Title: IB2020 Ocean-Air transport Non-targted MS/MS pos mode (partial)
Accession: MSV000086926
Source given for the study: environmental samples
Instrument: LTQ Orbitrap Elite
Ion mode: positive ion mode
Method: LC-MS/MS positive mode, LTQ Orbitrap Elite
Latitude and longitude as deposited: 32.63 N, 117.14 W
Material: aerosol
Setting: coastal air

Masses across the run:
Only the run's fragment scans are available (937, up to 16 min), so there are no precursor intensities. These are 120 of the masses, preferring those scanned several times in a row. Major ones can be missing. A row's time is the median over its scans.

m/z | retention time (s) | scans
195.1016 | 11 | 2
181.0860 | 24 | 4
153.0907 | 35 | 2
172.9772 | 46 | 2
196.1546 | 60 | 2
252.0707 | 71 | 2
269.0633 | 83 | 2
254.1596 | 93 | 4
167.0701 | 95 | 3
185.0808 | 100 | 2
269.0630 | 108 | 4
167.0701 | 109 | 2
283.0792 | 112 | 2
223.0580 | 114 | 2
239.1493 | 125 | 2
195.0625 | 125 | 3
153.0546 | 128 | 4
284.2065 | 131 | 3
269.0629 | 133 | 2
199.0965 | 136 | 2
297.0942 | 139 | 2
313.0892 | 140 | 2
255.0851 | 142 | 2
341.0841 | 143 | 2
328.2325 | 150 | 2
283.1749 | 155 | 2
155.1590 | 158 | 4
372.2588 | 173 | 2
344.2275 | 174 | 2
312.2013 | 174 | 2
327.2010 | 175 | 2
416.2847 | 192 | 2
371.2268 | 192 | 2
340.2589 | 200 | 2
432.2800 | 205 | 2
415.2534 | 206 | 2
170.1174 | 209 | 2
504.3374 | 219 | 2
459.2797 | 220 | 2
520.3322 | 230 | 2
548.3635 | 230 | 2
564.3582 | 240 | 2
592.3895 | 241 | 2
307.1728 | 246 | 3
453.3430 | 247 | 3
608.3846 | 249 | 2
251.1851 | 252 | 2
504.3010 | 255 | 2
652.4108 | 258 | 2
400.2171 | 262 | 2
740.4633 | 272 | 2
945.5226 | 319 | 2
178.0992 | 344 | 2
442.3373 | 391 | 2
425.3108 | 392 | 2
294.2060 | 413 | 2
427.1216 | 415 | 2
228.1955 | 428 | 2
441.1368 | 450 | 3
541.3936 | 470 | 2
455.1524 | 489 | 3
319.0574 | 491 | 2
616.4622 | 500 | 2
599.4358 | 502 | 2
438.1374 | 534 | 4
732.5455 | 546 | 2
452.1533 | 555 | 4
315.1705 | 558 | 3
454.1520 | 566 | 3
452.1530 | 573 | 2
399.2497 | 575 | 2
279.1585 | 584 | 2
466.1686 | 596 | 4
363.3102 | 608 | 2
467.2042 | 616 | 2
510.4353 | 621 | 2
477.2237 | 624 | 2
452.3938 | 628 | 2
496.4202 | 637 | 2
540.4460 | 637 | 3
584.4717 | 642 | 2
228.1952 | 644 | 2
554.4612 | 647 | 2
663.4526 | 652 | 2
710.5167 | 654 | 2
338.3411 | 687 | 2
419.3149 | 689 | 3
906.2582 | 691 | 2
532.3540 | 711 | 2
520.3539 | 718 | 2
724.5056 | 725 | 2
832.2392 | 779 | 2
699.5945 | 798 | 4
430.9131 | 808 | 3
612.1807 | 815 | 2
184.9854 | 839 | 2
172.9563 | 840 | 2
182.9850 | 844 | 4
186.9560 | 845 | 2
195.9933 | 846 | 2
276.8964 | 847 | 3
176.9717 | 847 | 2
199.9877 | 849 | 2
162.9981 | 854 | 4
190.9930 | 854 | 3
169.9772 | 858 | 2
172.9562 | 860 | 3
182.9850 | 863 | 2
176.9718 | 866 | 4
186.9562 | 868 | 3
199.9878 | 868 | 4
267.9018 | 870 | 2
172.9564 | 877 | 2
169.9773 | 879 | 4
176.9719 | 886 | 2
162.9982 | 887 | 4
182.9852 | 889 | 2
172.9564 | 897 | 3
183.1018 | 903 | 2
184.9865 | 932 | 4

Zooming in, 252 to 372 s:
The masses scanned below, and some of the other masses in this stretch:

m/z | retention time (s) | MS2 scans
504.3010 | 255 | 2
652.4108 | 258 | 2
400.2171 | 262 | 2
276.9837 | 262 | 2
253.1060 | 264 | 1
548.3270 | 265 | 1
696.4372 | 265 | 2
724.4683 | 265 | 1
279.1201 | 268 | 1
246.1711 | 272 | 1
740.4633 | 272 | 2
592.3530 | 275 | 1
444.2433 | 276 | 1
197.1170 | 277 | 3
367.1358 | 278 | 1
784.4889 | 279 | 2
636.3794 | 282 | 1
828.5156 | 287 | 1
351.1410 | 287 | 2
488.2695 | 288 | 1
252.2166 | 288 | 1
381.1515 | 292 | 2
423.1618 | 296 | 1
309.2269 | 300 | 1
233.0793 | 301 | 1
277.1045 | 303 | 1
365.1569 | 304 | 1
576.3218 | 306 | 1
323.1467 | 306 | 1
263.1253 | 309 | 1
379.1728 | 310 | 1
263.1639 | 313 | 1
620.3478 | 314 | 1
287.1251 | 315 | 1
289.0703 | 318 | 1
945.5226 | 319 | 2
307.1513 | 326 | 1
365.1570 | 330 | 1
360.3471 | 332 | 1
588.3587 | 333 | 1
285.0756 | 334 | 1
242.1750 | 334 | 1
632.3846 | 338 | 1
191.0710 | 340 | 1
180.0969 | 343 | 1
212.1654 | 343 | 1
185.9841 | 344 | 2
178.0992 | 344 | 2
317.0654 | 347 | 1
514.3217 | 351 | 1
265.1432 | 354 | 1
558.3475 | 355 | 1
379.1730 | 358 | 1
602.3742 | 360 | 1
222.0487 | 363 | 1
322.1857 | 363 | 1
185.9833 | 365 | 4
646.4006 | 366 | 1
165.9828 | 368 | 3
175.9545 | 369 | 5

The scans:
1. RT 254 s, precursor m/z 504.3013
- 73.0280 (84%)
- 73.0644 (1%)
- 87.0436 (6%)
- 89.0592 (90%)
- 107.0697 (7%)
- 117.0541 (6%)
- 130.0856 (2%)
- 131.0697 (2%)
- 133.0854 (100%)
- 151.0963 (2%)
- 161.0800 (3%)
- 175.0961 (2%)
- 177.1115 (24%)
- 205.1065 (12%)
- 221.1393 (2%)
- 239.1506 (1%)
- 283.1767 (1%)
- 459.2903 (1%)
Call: Ion C21H46NO12+, likely [M+NH4]+ of C21H42O12; structure open.
Annotated peaks:
205.1065: C9H17O5+
177.1115: C8H17O4+
133.0854: C6H13O3+
117.0541: C5H9O3+
107.0697: C4H11O3+
89.0592: C4H9O2+
87.0436: C4H7O2+
73.0280: C3H5O2+

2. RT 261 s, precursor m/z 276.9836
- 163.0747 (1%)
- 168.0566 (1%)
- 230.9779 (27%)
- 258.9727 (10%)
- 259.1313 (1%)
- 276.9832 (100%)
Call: Reads as inorganic or metal-containing ion.

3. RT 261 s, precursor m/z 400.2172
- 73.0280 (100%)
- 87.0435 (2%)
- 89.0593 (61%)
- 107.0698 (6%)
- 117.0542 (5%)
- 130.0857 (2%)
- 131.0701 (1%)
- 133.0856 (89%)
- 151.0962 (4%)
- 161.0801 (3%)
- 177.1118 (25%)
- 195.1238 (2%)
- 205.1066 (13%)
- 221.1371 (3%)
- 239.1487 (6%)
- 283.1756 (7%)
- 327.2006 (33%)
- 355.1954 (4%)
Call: Tentative composition C16H34NO10+.
Annotated peaks:
327.2006: C14H31O8+ (C2H3NO2 lost)
239.1487: C10H23O6+
205.1066: C9H17O5+
177.1118: C8H17O4+
133.0856: C6H13O3+
117.0542: C5H9O3+
107.0698: C4H11O3+
89.0593: C4H9O2+
73.0280: C3H5O2+
Structure candidates for C16H30O10 [M+NH4]+, most likely first:
0.38 O=C(O)CCOCCOCCOCCOCCOCCOCCC(=O)O
0.03 O=COCCOCCOCCOCCOCCOCCOCCOC=O (in silico)
0.59 none of these

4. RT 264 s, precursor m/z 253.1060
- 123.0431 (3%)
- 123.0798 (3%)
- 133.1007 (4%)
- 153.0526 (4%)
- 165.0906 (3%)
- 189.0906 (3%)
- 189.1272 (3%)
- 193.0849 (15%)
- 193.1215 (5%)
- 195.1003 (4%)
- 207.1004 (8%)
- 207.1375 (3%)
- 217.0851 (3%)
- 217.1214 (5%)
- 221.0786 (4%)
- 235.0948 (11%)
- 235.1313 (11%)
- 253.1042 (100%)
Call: Losses from the precursor: H2O to 235.0948, CH4O to 221.0786, CH2O2 to 207.1004, C2H4O2 to 193.0849. Fragments with one fitting formula: 165.0906 C10H13O2+, 133.1007 C10H13+, 123.0798 C8H11O+.

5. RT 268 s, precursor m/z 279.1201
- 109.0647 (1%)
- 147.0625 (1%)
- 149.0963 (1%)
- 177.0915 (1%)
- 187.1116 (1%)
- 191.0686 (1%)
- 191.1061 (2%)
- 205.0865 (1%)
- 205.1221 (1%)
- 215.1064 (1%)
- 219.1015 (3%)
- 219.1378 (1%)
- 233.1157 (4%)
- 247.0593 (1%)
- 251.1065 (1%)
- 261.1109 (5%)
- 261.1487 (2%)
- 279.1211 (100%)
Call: Fragments with one fitting formula: 109.0647 C7H9O+.

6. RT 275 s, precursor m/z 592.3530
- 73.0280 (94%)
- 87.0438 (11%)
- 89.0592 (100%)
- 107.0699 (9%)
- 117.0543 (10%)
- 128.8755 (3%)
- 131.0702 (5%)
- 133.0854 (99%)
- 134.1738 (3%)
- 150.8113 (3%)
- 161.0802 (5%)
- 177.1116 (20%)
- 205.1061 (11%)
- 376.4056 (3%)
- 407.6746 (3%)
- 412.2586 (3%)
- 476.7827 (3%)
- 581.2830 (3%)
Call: Ion C25H54NO14+, likely [M+NH4]+ of C25H50O14; structure open. Likely class: Carboxylic acids and derivatives.
Annotated peaks:
205.1061: C9H17O5+
177.1116: C8H17O4+
161.0802: C7H13O4+
133.0854: C6H13O3+
131.0702: C6H11O3+
117.0543: C5H9O3+
107.0699: C4H11O3+
89.0592: C4H9O2+
87.0438: C4H7O2+
73.0280: C3H5O2+
Structure candidates for C25H50O14 [M+NH4]+, most likely first:
0.19 O=COCCOCCOCCOCCOCCOCCOCCOCCOCCOCCOCCOCCO (in silico)
0.05 COC(=O)COCCOCCOCCOCCOCCOCCOCCOCCOCCOCCOCCO
0.04 O=C(O)CCOCCOCCOCCOCCOCCOCCOCCOCCOCCOCCOCCO
0.72 none of these

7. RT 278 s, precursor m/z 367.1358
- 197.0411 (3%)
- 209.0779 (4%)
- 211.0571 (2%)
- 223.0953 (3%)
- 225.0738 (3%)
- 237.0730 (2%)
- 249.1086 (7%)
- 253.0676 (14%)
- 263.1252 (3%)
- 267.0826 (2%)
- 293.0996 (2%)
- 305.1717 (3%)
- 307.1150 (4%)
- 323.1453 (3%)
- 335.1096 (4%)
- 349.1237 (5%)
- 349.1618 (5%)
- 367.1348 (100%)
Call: Ion C16H24NaO8+, likely [M+Na]+ of C16H24O8; structure open.
Annotated peaks:
367.1348: C16H24NaO8+ precursor
335.1096: C15H20NaO7+ (CH4O lost)
323.1453: C15H24NaO6+ (CO2 lost)
307.1150: C14H20NaO6+ (C2H4O2 lost)
293.0996: C13H18NaO6+ (C3H6O2 lost)
267.0826: C11H16NaO6+
263.1252: C13H20NaO4+
253.0676: C10H14NaO6+
249.1086: C12H18NaO4+
237.0730: C10H14NaO5+
223.0953: C12H15O4+
211.0571: C8H12NaO5+
209.0779: C9H14NaO4+
197.0411: C7H10NaO5+

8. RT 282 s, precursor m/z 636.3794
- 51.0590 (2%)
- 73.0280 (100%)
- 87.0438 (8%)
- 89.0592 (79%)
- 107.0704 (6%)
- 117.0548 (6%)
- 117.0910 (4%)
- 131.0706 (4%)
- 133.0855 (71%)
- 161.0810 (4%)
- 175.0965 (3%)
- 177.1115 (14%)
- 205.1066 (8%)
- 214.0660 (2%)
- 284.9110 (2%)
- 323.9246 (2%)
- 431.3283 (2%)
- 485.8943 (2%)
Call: Ion C27H58NO15+, likely [M+NH4]+ of C27H54O15; structure open. Likely class: Carboxylic acids and derivatives.
Annotated peaks:
205.1066: C9H17O5+
177.1115: C8H17O4+
133.0855: C6H13O3+
117.0548: C5H9O3+
107.0704: C4H11O3+
89.0592: C4H9O2+
87.0438: C4H7O2+
73.0280: C3H5O2+
Structure candidates for C27H54O15 [M+NH4]+, most likely first:
0.16 O=C(O)CCOCCOCCOCCOCCOCCOCCOCCOCCOCCOCCOCCOCCO
0.11 O=COCCOCCOCCOCCOCCOCCOCCOCCOCCOCCOCCOCCOCCO (in silico)
0.07 COC(=O)COCCOCCOCCOCCOCCOCCOCCOCCOCCOCCOCCOCCO
0.66 none of these

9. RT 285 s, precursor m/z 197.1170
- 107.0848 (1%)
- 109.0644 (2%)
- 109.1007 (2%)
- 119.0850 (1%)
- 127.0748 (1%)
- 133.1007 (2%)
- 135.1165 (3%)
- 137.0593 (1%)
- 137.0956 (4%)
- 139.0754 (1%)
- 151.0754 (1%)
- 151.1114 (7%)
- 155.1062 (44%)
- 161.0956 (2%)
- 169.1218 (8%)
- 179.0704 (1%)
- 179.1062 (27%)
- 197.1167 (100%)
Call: Ion formula C11H17O3+; adduct and structure open.
Annotated peaks:
197.1167: C11H17O3+ precursor
179.1062: C11H15O2+ (H2O lost)
169.1218: C10H17O2+ (CO lost)
161.0956: C11H13O+ (2 H2O lost)
155.1062: C9H15O2+ (C2H2O lost)
151.1114: C10H15O+ (CH2O2 lost)
137.0956: C9H13O+ (C2H4O2 lost)
135.1165: C10H15+ (CH2O3 lost)
133.1007: C10H13+ (CH2O2 + H2O lost)
109.1007: C8H13+ (C3H4O3 lost)

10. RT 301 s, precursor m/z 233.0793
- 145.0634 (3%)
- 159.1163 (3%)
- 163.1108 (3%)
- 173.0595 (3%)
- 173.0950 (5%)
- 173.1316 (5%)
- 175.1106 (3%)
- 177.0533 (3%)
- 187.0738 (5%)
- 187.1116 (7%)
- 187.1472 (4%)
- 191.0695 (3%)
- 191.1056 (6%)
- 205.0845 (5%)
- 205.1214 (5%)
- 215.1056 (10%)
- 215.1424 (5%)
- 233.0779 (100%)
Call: Losses from the precursor: CO to 205.0845, C2H2O to 191.0695, CH2O2 to 187.0738.

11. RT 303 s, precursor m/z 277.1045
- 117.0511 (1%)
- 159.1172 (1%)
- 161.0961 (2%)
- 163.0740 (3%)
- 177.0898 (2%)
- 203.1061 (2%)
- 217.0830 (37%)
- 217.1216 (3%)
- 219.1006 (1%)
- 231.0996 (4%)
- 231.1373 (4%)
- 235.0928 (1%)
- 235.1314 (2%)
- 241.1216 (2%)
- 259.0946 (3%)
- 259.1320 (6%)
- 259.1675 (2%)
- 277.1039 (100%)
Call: Ion C13H18NaO5+, likely [M+Na]+ of C13H18O5; structure open.
Annotated peaks:
277.1039: C13H18NaO5+ precursor
217.0830: C11H14NaO3+ (C2H4O2 lost)
203.1061: C13H15O2+
177.0898: C11H13O2+
163.0740: C10H11O2+
161.0961: C11H13O+

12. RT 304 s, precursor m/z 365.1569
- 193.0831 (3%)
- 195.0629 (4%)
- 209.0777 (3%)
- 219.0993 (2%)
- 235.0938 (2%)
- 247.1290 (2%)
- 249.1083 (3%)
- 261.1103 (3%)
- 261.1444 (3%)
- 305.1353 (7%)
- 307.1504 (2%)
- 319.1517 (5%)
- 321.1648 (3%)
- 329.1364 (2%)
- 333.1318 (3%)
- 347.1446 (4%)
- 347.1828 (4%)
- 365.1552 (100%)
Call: Ion C17H26NaO7+, likely [M+Na]+ of C17H26O7; structure open.
Annotated peaks:
365.1552: C17H26NaO7+ precursor
347.1446: C17H24NaO6+ (H2O lost)
307.1504: C15H24NaO5+ (C2H2O2 lost)
305.1353: C15H22NaO5+ (C2H4O2 lost)
261.1444: C14H22NaO3+
249.1083: C12H18NaO4+
247.1290: C13H20NaO3+
235.0938: C11H16NaO4+
219.0993: C11H16NaO3+
209.0777: C9H14NaO4+
195.0629: C8H12NaO4+
193.0831: C9H14NaO3+

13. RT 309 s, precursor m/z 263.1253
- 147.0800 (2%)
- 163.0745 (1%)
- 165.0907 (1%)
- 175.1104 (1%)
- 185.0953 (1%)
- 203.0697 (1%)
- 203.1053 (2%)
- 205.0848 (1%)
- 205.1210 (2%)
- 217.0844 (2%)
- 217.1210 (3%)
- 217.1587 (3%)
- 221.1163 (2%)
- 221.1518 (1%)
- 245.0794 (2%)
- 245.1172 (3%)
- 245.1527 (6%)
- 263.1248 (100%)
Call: Ion formula C13H20NaO4+; adduct and structure open. Another ion of the same compound would help confirm this.

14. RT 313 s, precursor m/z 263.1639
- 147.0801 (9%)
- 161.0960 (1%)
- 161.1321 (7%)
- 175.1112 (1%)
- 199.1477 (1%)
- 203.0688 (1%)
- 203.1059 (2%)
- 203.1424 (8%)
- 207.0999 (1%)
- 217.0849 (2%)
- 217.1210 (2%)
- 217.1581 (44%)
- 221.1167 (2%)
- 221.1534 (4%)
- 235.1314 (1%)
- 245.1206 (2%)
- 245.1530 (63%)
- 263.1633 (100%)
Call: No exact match. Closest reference: Terrecyclic Acid, C=C1C(=O)CC2C3CCC(C(=O)O)C12CC3(C)C ([M+H]+ 249.1485), shifted by +14.0157 (+CH2). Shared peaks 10, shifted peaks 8. Likely C16H22O3, observed as [M+H]+. Reads as one more CH2 (methylated form or homolog). Treat the relationship as a lead only.
Annotated peaks:
263.1633: C16H23O3+ precursor
245.1530: C16H21O2+ (H2O lost)
221.1534: C14H21O2+ (C2H2O lost)
217.1581: C15H21O+ (CH2O2 lost)
203.1424: C14H19O+ (C2H4O2 lost)
199.1477: C15H19+ (CH2O2 + H2O lost)
175.1112: C12H15O+ (C4H8O2 lost)
161.1321: C12H17+
161.0960: C11H13O+
147.0801: C10H11O+

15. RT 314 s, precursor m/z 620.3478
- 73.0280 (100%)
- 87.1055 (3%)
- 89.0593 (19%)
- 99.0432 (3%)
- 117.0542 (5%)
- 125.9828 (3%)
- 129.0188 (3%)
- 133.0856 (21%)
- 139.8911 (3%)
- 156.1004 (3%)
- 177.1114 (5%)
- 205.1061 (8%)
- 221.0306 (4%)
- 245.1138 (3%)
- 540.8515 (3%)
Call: Ion C26H54NO15+, likely [M+NH4]+ of C26H50O15; structure open. Likely class: Carboxylic acids and derivatives.
Annotated peaks:
205.1061: C9H17O5+
177.1114: C8H17O4+
133.0856: C6H13O3+
117.0542: C5H9O3+
89.0593: C4H9O2+
73.0280: C3H5O2+
Structure candidates for C26H50O15 [M+NH4]+, most likely first:
0.47 O=C(O)CCOCCOCCOCCOCCOCCOCCOCCOCCOCCOCCOCCC(=O)O
0.53 none of these

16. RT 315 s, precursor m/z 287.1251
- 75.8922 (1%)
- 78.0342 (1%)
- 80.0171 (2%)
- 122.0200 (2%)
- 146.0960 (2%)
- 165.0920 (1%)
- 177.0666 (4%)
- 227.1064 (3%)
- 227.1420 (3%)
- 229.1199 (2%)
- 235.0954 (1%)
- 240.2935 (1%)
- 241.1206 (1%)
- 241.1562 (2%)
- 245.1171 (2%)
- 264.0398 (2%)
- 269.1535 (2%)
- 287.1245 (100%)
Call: Ion formula C15H20NaO4+; adduct and structure open. Another ion of the same compound would help confirm this.

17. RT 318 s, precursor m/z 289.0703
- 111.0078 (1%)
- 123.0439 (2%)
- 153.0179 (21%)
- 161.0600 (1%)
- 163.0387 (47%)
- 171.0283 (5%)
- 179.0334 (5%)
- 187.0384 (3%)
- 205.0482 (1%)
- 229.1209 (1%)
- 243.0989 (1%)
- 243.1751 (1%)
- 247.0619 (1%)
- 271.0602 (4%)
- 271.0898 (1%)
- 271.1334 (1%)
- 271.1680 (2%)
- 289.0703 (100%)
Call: Neutral formula C15H12O6 ([M+H]+); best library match Eriodictyol, SMILES O=C1CC(c2ccc(O)c(O)c2)Oc2cc(O)cc(O)c21. Alternative with the same formula: O=C1c2cc(O)cc(O)c2OCC1c1ccc(O)c(O)c1. Class: Phenylpropanoids and polyketides / Flavonoids.
Annotated peaks:
289.0703: C15H13O6+ precursor
271.0602: C15H11O5+ (H2O lost)
205.0482: C11H9O4+ (C4H4O2 lost)
187.0384: C11H7O3+
179.0334: C9H7O4+
163.0387: C9H7O3+
161.0600: C10H9O2+
153.0179: C7H5O4+
123.0439: C7H7O2+
111.0078: C5H3O3+

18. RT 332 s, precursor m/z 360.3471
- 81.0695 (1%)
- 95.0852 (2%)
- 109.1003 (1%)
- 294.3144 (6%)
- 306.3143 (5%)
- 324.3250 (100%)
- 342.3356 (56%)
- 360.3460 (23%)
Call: Ion C21H46NO3+, likely [M+H]+ of C21H45NO3; structure open.
Annotated peaks:
360.3460: C21H46NO3+ precursor
342.3356: C21H44NO2+ (H2O lost)
324.3250: C21H42NO+ (2 H2O lost)
306.3143: C21H40N+ (3 H2O lost)
294.3144: C20H40N+

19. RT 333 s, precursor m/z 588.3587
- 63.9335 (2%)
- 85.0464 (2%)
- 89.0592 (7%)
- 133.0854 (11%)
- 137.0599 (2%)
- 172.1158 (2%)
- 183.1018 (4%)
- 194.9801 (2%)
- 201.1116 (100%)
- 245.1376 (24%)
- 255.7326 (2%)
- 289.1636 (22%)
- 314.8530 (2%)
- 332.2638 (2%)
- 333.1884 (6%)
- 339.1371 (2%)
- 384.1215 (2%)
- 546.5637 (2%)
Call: Ion C26H54NO13+, likely [M+NH4]+ of C26H50O13; structure open. Likely class: Fatty Acyls.
Annotated peaks:
289.1636: C14H25O6+
245.1376: C12H21O5+
201.1116: C10H17O4+
133.0854: C6H13O3+
89.0592: C4H9O2+
Structure candidates for C26H50O13 [M+NH4]+, most likely first:
0.19 O=C(CCCCCCC(=O)OCCOCCOCCOCCOCCO)OCCOCCOCCOCCO (in silico)
0.81 none of these

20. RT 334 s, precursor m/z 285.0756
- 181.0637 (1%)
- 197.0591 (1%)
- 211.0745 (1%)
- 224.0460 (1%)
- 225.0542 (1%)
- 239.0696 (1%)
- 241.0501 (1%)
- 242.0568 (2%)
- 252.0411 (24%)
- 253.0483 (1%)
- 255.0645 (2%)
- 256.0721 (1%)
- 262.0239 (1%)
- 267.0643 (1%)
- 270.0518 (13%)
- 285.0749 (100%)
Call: Ion C16H13O5+, likely [M+H]+ of C16H12O5; structure open.
Annotated peaks:
285.0749: C16H13O5+ precursor
270.0518: C15H10O5+•
255.0645: C15H11O4+ (CH2O lost)
252.0411: C15H8O4+•
225.0542: C14H9O3+ (C2H4O2 lost)

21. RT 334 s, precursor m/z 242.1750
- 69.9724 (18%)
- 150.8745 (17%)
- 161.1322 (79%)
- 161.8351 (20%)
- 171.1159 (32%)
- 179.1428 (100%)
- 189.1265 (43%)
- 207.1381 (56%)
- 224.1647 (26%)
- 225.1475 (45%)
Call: Ion formula C13H24NO3+; adduct and structure open.
Annotated peaks:
225.1475: C13H21O3+ (NH3 lost)
224.1647: C13H22NO2+ (H2O lost)
207.1381: C13H19O2+ (H2O + NH3 lost)
189.1265: C13H17O+ (2 H2O + NH3 lost)
179.1428: C12H19O+ (CH5NO2 lost)
171.1159: C13H15+
161.1322: C12H17+

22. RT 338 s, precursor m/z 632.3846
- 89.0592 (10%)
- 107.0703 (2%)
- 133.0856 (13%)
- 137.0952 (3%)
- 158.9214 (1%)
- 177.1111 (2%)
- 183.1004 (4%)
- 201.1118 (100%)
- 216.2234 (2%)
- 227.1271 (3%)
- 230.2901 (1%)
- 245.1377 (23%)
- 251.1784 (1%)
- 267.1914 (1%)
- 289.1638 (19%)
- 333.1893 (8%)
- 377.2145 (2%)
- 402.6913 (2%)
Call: Ion C28H58NO14+, likely [M+NH4]+ of C28H54O14; structure open.
Annotated peaks:
333.1893: C16H29O7+
289.1638: C14H25O6+
245.1377: C12H21O5+
201.1118: C10H17O4+
133.0856: C6H13O3+
89.0592: C4H9O2+
Structure candidates for C28H54O14 [M+NH4]+, most likely first:
0.13 O=C(CCCCCCC(=O)OCCOCCOCCOCCOCCO)OCCOCCOCCOCCOCCO (in silico)
0.06 O=C(O)CCCCCCC(=O)OCCOCCOCCOCCOCCOCCOCCOCCOCCOCCO (in silico)
0.81 none of these

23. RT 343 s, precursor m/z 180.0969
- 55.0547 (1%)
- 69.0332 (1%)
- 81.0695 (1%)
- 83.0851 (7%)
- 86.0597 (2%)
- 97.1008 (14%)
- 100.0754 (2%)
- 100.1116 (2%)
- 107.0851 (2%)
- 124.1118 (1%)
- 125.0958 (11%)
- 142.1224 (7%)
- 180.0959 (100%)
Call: Fragments with one fitting formula: 107.0851 C8H11+.

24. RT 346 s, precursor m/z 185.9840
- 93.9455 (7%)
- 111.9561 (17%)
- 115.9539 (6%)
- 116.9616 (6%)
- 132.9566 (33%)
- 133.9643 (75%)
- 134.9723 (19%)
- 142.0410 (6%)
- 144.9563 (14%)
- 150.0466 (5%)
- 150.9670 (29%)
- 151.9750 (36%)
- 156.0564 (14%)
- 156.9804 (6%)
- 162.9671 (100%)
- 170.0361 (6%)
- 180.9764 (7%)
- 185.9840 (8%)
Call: Reads as inorganic or metal-containing ion.

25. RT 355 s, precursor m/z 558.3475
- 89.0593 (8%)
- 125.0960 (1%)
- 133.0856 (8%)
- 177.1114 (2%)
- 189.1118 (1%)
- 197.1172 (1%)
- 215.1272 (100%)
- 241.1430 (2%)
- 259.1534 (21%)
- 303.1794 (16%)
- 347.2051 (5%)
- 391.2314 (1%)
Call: Ion C25H52NO12+, likely [M+NH4]+ of C25H48O12; structure open.
Annotated peaks:
303.1794: C15H27O6+
259.1534: C13H23O5+
215.1272: C11H19O4+
133.0856: C6H13O3+
89.0593: C4H9O2+
Structure candidates for C25H48O12 [M+NH4]+, most likely first:
0.13 O=C(O)CCCCCCCC(=O)OCCOCCOCCOCCOCCOCCOCCOCCO (in silico)
0.09 O=C(CCCCCCCC(=O)OCCOCCOCCOCCO)OCCOCCOCCOCCO (in silico)
0.78 none of these

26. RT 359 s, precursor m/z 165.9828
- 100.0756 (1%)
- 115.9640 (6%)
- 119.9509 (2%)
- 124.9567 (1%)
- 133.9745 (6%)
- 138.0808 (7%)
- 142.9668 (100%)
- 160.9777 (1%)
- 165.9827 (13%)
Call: Reads as inorganic or metal-containing ion.

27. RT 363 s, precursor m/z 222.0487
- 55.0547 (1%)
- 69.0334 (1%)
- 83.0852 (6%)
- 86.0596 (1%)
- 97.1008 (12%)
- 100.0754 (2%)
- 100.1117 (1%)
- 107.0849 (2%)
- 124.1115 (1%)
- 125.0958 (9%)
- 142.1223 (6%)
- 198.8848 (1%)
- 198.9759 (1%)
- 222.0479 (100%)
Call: Ion C8H17BrNO+, likely [M+H]+ of C8H16BrNO; structure open. Likely class: Fatty Acyls.
Annotated peaks:
222.0479: C8H17BrNO+ precursor
142.1223: C8H16NO+ (HBr lost)
124.1115: C8H14N+
107.0849: C8H11+
100.1117: C6H14N+
100.0754: C5H10NO+
97.1008: C7H13+
86.0596: C4H8NO+
83.0852: C6H11+
69.0334: C4H5O+
55.0547: C4H7+
Structure candidates for C8H16BrNO [M+H]+, most likely first:
0.50 8-bromooctanamide, NC(=O)CCCCCCCBr
0.50 none of these

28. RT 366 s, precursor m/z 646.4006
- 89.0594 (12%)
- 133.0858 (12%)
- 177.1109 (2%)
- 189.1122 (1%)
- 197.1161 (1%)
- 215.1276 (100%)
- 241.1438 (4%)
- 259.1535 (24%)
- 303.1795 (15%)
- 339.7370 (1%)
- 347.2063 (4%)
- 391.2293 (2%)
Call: Ion C29H60NO14+, likely [M+NH4]+ of C29H56O14; structure open.
Annotated peaks:
347.2063: C17H31O7+
303.1795: C15H27O6+
259.1535: C13H23O5+
215.1276: C11H19O4+
133.0858: C6H13O3+
89.0594: C4H9O2+
Structure candidates for C29H56O14 [M+NH4]+, most likely first:
0.16 O=C(O)CCCCCCCC(=O)OCCOCCOCCOCCOCCOCCOCCOCCOCCOCCO (in silico)
0.84 none of these

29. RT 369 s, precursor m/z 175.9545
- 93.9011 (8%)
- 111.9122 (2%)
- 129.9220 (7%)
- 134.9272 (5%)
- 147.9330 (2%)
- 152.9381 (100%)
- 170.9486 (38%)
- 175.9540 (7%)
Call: Reads as inorganic or metal-containing ion.

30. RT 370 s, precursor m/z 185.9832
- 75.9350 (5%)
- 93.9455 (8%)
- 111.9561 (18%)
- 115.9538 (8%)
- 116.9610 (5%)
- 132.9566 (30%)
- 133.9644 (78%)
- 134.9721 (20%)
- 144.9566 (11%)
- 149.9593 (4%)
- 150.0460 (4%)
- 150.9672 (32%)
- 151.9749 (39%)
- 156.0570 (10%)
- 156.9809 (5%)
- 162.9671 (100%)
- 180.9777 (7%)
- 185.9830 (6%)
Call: Reads as inorganic or metal-containing ion.

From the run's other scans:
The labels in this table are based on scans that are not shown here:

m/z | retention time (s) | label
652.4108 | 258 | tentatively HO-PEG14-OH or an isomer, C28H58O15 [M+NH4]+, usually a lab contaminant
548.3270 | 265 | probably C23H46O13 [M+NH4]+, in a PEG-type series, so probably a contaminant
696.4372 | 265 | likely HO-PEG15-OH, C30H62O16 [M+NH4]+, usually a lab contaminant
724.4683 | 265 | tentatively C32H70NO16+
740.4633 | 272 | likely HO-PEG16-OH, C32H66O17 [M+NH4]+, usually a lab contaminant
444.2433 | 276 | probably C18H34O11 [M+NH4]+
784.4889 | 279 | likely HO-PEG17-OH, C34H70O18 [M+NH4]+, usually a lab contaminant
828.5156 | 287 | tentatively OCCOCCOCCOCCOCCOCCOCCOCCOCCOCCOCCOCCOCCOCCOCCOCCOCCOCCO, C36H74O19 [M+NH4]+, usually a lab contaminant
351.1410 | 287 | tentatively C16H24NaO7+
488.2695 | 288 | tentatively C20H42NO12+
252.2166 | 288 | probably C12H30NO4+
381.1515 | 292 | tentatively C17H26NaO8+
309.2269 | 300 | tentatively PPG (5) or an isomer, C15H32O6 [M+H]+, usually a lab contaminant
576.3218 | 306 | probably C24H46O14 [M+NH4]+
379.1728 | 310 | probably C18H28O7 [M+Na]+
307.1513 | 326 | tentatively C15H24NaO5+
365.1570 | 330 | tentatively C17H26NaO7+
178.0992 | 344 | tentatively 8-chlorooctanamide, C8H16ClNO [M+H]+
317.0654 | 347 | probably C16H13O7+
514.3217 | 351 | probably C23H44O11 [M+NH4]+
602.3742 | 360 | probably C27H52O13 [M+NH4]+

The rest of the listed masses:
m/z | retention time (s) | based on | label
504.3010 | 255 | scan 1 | probably C21H42O12 [M+NH4]+, in a PEG-type series, so probably a contaminant
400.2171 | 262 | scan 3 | tentatively C16H34NO10+
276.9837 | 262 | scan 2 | probably an inorganic or metal-containing ion
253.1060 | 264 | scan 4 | unknown
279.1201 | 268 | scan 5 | unknown
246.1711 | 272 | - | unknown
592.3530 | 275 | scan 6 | probably C25H50O14 [M+NH4]+, in a PEG-type series, so probably a contaminant
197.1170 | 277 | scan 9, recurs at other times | C11H17O3+ (perhaps background, or a peak's tail)
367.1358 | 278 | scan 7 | probably C16H24O8 [M+Na]+
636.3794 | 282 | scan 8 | probably C27H54O15 [M+NH4]+, in a PEG-type series, so probably a contaminant
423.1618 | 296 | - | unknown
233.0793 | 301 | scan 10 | unknown
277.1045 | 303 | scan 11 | probably C13H18O5 [M+Na]+
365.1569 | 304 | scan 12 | probably C17H26O7 [M+Na]+
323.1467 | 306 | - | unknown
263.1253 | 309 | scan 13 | probably C13H20NaO4+
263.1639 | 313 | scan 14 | probably C16H22O3 [M+H]+
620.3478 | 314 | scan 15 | probably C26H50O15 [M+NH4]+
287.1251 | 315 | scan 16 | probably C15H20NaO4+
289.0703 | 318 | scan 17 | putatively Eriodictyol or an isomer, C15H12O6 [M+H]+
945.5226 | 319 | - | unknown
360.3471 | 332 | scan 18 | probably C21H45NO3 [M+H]+
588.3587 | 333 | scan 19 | probably C26H50O13 [M+NH4]+
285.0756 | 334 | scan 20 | probably C16H12O5 [M+H]+
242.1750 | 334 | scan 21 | C13H24NO3+
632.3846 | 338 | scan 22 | probably C28H54O14 [M+NH4]+
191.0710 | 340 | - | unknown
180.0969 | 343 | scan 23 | unknown
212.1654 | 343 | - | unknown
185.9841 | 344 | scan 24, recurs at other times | probably an inorganic or metal-containing ion (perhaps background, or a peak's tail)
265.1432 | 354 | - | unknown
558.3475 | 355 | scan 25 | probably C25H48O12 [M+NH4]+
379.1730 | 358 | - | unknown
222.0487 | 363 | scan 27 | probably C8H16BrNO [M+H]+
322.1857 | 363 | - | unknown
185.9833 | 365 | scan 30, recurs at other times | probably an inorganic or metal-containing ion (perhaps background, or a peak's tail)
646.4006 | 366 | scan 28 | probably C29H56O14 [M+NH4]+
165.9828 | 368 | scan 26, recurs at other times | probably an inorganic or metal-containing ion (perhaps background, or a peak's tail)
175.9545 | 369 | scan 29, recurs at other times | probably an inorganic or metal-containing ion (perhaps background, or a peak's tail)